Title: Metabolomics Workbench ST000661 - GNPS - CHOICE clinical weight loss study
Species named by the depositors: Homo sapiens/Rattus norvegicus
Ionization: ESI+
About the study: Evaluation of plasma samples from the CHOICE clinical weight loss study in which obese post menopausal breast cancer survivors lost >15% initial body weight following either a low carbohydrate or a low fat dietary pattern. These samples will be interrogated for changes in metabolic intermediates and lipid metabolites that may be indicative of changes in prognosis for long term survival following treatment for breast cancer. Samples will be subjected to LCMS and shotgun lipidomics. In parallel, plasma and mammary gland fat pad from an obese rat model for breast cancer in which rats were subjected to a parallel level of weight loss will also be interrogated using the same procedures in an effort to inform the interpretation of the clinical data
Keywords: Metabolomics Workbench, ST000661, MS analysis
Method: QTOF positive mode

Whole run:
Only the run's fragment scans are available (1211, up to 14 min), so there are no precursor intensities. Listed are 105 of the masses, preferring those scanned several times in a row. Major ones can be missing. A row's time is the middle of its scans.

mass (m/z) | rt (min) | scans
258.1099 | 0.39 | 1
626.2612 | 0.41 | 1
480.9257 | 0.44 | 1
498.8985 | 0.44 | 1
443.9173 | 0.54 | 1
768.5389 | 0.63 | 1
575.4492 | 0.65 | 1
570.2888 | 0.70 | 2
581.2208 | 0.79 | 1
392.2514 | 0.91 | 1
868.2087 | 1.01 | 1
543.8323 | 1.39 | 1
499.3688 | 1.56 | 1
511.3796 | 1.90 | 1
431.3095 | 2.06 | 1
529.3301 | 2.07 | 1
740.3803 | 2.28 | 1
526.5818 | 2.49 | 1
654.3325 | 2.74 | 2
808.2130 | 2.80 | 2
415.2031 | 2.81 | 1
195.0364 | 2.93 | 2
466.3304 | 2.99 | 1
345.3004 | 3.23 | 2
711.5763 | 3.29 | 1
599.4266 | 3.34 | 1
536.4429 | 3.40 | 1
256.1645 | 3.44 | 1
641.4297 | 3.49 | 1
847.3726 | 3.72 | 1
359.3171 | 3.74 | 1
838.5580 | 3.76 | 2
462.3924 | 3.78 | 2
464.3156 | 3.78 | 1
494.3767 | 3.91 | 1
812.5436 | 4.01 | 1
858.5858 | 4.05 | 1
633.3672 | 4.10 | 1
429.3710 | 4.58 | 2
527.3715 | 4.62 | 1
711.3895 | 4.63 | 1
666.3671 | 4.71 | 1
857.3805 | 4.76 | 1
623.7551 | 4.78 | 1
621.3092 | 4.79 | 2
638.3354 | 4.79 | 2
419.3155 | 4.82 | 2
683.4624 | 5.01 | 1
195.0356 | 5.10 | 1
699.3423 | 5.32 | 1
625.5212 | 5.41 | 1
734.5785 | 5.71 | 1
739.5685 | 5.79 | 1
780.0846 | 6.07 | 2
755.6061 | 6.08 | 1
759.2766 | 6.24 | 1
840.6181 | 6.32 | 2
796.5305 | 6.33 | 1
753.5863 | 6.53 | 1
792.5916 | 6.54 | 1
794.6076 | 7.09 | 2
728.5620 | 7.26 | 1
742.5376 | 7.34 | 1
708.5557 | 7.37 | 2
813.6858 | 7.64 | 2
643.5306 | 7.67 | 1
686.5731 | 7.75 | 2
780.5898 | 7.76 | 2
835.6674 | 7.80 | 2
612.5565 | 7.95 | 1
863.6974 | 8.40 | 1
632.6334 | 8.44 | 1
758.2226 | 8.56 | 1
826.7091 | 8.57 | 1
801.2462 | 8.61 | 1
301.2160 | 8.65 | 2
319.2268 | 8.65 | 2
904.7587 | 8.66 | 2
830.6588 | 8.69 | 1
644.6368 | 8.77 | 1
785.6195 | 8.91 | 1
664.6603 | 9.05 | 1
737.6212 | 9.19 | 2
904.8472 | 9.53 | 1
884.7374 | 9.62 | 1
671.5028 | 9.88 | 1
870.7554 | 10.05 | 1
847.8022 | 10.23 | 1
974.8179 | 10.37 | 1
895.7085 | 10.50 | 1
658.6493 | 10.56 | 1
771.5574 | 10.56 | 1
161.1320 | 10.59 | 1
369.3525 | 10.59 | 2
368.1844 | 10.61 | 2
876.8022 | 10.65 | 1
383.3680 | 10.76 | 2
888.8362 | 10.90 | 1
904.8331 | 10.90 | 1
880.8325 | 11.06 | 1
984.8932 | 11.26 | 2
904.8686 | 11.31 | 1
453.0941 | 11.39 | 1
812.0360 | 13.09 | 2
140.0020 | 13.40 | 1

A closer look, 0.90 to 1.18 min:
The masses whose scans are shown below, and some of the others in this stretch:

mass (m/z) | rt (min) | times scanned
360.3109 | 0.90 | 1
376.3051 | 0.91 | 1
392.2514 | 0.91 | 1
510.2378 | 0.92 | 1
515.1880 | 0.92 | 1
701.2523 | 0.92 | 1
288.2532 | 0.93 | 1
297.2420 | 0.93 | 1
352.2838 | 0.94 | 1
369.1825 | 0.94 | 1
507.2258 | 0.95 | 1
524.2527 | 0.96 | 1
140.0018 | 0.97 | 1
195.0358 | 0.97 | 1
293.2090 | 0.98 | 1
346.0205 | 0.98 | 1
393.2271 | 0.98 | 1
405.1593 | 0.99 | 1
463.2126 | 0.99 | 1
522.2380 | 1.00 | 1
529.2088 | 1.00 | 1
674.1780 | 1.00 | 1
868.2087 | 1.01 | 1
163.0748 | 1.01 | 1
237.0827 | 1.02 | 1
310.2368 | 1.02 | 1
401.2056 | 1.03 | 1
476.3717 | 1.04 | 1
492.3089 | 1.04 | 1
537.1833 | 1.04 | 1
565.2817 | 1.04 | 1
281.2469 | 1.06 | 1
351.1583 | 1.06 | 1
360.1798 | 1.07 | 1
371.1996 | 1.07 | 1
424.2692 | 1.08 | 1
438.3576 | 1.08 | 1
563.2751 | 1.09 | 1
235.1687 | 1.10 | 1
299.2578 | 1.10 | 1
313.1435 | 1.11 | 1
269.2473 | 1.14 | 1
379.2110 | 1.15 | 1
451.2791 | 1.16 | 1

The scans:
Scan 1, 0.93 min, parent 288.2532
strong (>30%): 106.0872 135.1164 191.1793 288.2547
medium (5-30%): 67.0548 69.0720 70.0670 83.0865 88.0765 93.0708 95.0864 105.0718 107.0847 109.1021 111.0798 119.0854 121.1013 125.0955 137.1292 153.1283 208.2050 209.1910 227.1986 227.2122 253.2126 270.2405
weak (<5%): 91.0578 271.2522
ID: [M+H]+ of C16H33NO3; a weak lead is Lauryl diethanolamide, CCCCCCCCCCCC(=O)N(CCO)CCO or something close to it. Confidence 0.61.
Peaks: 67.0548 = C5H7+ | 83.0865 = C6H11+ | 88.0765 = C4H10NO+ | 93.0708 = C7H9+ | 95.0864 = C7H11+ | 106.0872 = C4H12NO2+ | 107.0847 = C8H11+ | 109.1021 = C8H13+ | 111.0798 = C7H11O+ | 119.0854 = C9H11+ | 121.1013 = C9H13+ | 125.0955 = C8H13O+ | 135.1164 = C10H15+ | 153.1283 = C10H17O+ | 191.1793 = C14H23+ | 209.1910 = C14H25O+ | 288.2547 = precursor

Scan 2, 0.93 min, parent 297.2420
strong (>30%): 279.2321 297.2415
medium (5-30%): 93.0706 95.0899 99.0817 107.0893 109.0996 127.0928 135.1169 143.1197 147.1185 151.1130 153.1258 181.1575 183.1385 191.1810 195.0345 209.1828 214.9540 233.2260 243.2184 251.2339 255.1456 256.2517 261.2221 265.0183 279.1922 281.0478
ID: The ion is C18H33O3+.

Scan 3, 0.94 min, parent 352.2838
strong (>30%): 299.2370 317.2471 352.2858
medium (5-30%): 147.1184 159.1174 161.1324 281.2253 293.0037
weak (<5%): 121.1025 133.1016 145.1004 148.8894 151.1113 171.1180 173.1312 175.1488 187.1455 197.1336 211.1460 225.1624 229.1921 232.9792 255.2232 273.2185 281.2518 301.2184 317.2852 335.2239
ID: The ion is C21H38NO3+. A better scan would help confirm this. Confidence 0.97.
Structure candidates for C21H34O3 [M+NH4]+, most likely first: CC(=O)C1(O)CCC2C3CCC4CC(O)CCC4(C)C3CCC21C (0.21) | CC(=O)C1CCC2C3CC(O)C4CC(O)CCC4(C)C3CCC12C (0.09) | 5alpha-pregnan-3alpha,11beta-diol-20-one, CC(=O)C1CCC2C3CCC4CC(O)CCC4(C)C3C(O)CC12C (0.05) | other (0.65)
Peaks: 133.1016 = C10H13+ | 151.1113 = C10H15O+ | 159.1174 = C12H15+ | 161.1324 = C12H17+ | 171.1180 = C13H15+ | 175.1488 = C13H19+ | 299.2370 = C21H31O+ | 317.2471 = C21H33O2+ | 352.2858 = precursor

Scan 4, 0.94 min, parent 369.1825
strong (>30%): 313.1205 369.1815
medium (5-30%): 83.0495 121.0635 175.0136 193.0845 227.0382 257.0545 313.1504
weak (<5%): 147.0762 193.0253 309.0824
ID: Losses from the precursor: C4H8 to 313.1205. Small ions: 83.0495 C5H7O+. No confident formula. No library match.

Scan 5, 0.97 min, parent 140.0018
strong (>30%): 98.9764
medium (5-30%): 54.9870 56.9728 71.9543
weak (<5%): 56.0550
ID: Likely inorganic or metal-containing ion. Confidence 0.80.

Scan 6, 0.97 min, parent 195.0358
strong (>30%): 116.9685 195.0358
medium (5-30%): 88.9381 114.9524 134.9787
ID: Likely inorganic or metal-containing ion. Confidence 0.80.

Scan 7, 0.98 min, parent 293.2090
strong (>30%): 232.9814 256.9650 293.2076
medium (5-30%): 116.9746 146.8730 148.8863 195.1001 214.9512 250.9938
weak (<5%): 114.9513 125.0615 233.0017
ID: The ion is C16H30NaO3+. Another ion of the same compound would help confirm this. Much of the strong signal is not assigned to this ion.

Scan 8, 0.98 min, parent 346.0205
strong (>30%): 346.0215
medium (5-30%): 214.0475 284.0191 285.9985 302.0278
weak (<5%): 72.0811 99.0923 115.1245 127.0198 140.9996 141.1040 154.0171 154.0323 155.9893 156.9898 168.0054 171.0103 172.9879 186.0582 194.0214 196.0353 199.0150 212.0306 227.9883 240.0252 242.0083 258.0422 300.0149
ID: Likely metal adduct ion. Confidence 0.65.

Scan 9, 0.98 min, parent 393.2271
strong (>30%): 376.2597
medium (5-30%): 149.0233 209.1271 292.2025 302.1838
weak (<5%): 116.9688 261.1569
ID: Tentative composition C22H33O6+. This spectrum alone may not be enough to confirm it. Much of the strong signal is not assigned to this ion.

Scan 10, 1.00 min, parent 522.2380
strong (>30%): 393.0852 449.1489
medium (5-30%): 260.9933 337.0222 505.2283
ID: Ranked ion formulas (unconfirmed): C23H40NO10S+, score 0.45. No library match.

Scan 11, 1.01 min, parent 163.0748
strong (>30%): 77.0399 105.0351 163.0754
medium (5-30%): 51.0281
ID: Tentative composition C10H11O2+. A better scan would help confirm this. Much of the strong signal is not assigned to this ion.

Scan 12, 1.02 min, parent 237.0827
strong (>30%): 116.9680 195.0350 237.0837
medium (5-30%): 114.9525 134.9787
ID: Likely inorganic or metal-containing ion. Confidence 0.93.

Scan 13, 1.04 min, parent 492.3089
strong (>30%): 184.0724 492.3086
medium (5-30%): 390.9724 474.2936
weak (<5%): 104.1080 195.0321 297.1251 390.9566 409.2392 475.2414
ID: LPC 16:2, C24H46NO7P, [M+H]+; lysophosphatidylcholine by its class-specific fragments. Double-bond position and branching are not determined.
Peaks: 104.1080 = C5H14NO+ | 409.2392 = C22H36NO4P+• | 492.3086 = precursor

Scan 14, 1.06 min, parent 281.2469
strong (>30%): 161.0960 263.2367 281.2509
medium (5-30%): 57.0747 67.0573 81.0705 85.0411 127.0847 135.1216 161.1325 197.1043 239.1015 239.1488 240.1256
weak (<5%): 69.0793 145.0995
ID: Losses from the precursor: H2O to 263.2367. Small ions: 81.0705 C6H9+. No confident formula. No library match.

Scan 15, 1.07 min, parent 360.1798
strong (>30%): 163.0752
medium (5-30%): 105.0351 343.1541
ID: [M+NH4]+ of C20H22O5; a weak lead is Di(propylene glycol) dibenzoate, CC(COCC(C)OC(=O)c1ccccc1)OC(=O)c1ccccc1 or something close to it. Confidence 0.58.
Structure candidates for C20H22O5 [M+NH4]+, most likely first: Di(propylene glycol) dibenzoate, CC(COCC(C)OC(=O)c1ccccc1)OC(=O)c1ccccc1 (0.40) | 3-(3-benzoyloxypropoxy)propyl benzoate, O=C(OCCCOCCCOC(=O)c1ccccc1)c1ccccc1 (0.08) | 2-(2-benzoyloxypropoxy)propyl benzoate, CC(COC(=O)c1ccccc1)OCC(C)OC(=O)c1ccccc1 (0.04) | 2-(1-benzoyloxypropan-2-yloxy)propyl benzoate, CC(COC(=O)c1ccccc1)OC(C)COC(=O)c1ccccc1 (0.03) | other (0.45)
Peaks: 163.0752 = C10H11O2+ | 343.1541 = C20H23O5+

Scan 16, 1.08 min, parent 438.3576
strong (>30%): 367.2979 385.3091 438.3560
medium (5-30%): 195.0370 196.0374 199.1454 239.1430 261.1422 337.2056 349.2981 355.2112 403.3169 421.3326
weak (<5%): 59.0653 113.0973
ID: The ion is C26H48NO4+.

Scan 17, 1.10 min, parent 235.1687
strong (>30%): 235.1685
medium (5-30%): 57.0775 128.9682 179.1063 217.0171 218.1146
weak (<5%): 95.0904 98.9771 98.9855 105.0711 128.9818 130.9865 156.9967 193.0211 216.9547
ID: Tentative composition C15H23O2+. This spectrum alone may not be enough to confirm it.

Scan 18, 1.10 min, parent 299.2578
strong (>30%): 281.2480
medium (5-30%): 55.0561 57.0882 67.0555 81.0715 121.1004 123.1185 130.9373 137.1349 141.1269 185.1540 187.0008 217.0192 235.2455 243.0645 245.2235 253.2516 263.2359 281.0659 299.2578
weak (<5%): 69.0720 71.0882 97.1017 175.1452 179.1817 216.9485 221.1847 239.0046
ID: Likely formula C18H34O3 ([M+H]+, ion C18H35O3+). A better scan would help confirm this. Confidence 0.84.
Structure candidates, most likely first: 10-Oxooctadecanoic acid, CCCCCCCCC(=O)CCCCCCCCC(=O)O as [M+H]+ (0.06) | 12-Oxooctadecanoic acid, CCCCCCC(=O)CCCCCCCCCCC(=O)O as [M+H]+ (0.03) | 9,10-Dihydroxystearic acid, CCCCCCCCC(O)C(O)CCCCCCCC(=O)O as [M+H-H2O]+ (0.03) | other (0.88)
Peaks: 97.1017 = C7H13+ | 121.1004 = C9H13+ | 141.1269 = C9H17O+ | 185.1540 = C11H21O2+ | 253.2516 = C17H33O+ | 281.2480 = C18H33O2+ | 299.2578 = precursor

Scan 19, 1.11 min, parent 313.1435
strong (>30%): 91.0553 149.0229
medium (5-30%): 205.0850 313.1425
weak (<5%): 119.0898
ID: Likely Benzyl butyl phthalate, CCCCOC(=O)c1ccccc1C(=O)OCc1ccccc1 or a close isomer (C19H20O4, [M+H]+). A better scan would help confirm this. Confidence 0.80.
Peaks: 91.0553 = C7H7+ | 149.0229 = C8H5O3+ | 313.1425 = precursor

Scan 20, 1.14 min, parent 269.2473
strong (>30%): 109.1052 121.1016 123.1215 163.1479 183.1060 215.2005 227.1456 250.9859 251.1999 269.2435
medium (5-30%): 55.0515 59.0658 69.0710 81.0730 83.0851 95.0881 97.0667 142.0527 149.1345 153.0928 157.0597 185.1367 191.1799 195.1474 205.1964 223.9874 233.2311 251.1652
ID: Small ions: 83.0851 C6H11+. No confident formula. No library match.

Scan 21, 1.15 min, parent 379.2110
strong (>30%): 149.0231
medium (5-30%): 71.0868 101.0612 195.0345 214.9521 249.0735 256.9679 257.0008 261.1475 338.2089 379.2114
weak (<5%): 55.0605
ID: Tentative composition C21H31O6+. Confidence 0.59.
Peaks: 149.0231 = C8H5O3+ | 261.1475 = C16H21O3+ | 338.2089 = C19H30O5+• | 379.2114 = precursor

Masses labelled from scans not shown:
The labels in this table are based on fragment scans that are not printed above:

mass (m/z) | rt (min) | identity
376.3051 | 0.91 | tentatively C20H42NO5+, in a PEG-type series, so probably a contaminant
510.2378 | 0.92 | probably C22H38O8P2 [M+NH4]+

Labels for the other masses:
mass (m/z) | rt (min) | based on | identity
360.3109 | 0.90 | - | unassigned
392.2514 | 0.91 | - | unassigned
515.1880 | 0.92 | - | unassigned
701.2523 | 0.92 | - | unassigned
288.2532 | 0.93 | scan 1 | tentatively Lauryl diethanolamide or an isomer, C16H33NO3 [M+H]+, usually a lab contaminant
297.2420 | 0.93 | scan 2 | probably C18H33O3+
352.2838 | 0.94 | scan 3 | probably C21H38NO3+
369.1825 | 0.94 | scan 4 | unassigned
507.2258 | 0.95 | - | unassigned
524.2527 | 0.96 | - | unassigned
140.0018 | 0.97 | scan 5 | probably an inorganic or metal-containing ion
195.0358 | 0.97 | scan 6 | probably an inorganic or metal-containing ion
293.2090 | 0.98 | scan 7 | probably C16H30NaO3+ (the spectrum may be mixed)
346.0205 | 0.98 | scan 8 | probably a metal adduct ion
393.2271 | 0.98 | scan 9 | tentatively C22H33O6+ (the spectrum may be mixed)
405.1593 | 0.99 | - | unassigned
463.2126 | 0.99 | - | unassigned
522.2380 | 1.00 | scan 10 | unassigned
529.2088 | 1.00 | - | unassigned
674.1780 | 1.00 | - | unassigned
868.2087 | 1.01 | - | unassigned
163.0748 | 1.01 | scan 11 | tentatively C10H11O2+ (the spectrum may be mixed)
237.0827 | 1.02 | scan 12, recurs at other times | probably an inorganic or metal-containing ion (perhaps background, or a peak's tail)
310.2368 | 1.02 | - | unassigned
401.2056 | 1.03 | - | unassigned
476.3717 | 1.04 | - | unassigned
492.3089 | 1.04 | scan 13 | LPC 16:2, C24H46NO7P [M+H]+
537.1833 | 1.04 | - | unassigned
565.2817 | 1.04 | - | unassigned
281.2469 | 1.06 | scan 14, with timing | probably [M+H-H2O]+ of the molecule that gives 299.2578 (C18H34O3)
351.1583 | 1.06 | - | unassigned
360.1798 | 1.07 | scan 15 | tentatively Di(propylene glycol) dibenzoate or an isomer, C20H22O5 [M+NH4]+, usually a lab contaminant
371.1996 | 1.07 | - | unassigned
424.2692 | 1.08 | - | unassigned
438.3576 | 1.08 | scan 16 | probably C26H48NO4+
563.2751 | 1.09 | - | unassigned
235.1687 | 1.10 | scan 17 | tentatively C15H23O2+
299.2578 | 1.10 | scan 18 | probably C18H34O3 [M+H]+
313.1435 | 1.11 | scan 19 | likely Benzyl butyl phthalate or an isomer, C19H20O4 [M+H]+, usually a lab contaminant
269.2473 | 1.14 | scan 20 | unassigned
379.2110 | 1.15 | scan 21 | tentatively C21H31O6+
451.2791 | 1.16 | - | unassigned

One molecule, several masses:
- At 1.10 min, 2 masses probably come from one molecule, C18H34O3: 299.2578 [M+H]+ and 281.2469 [M+H-H2O]+.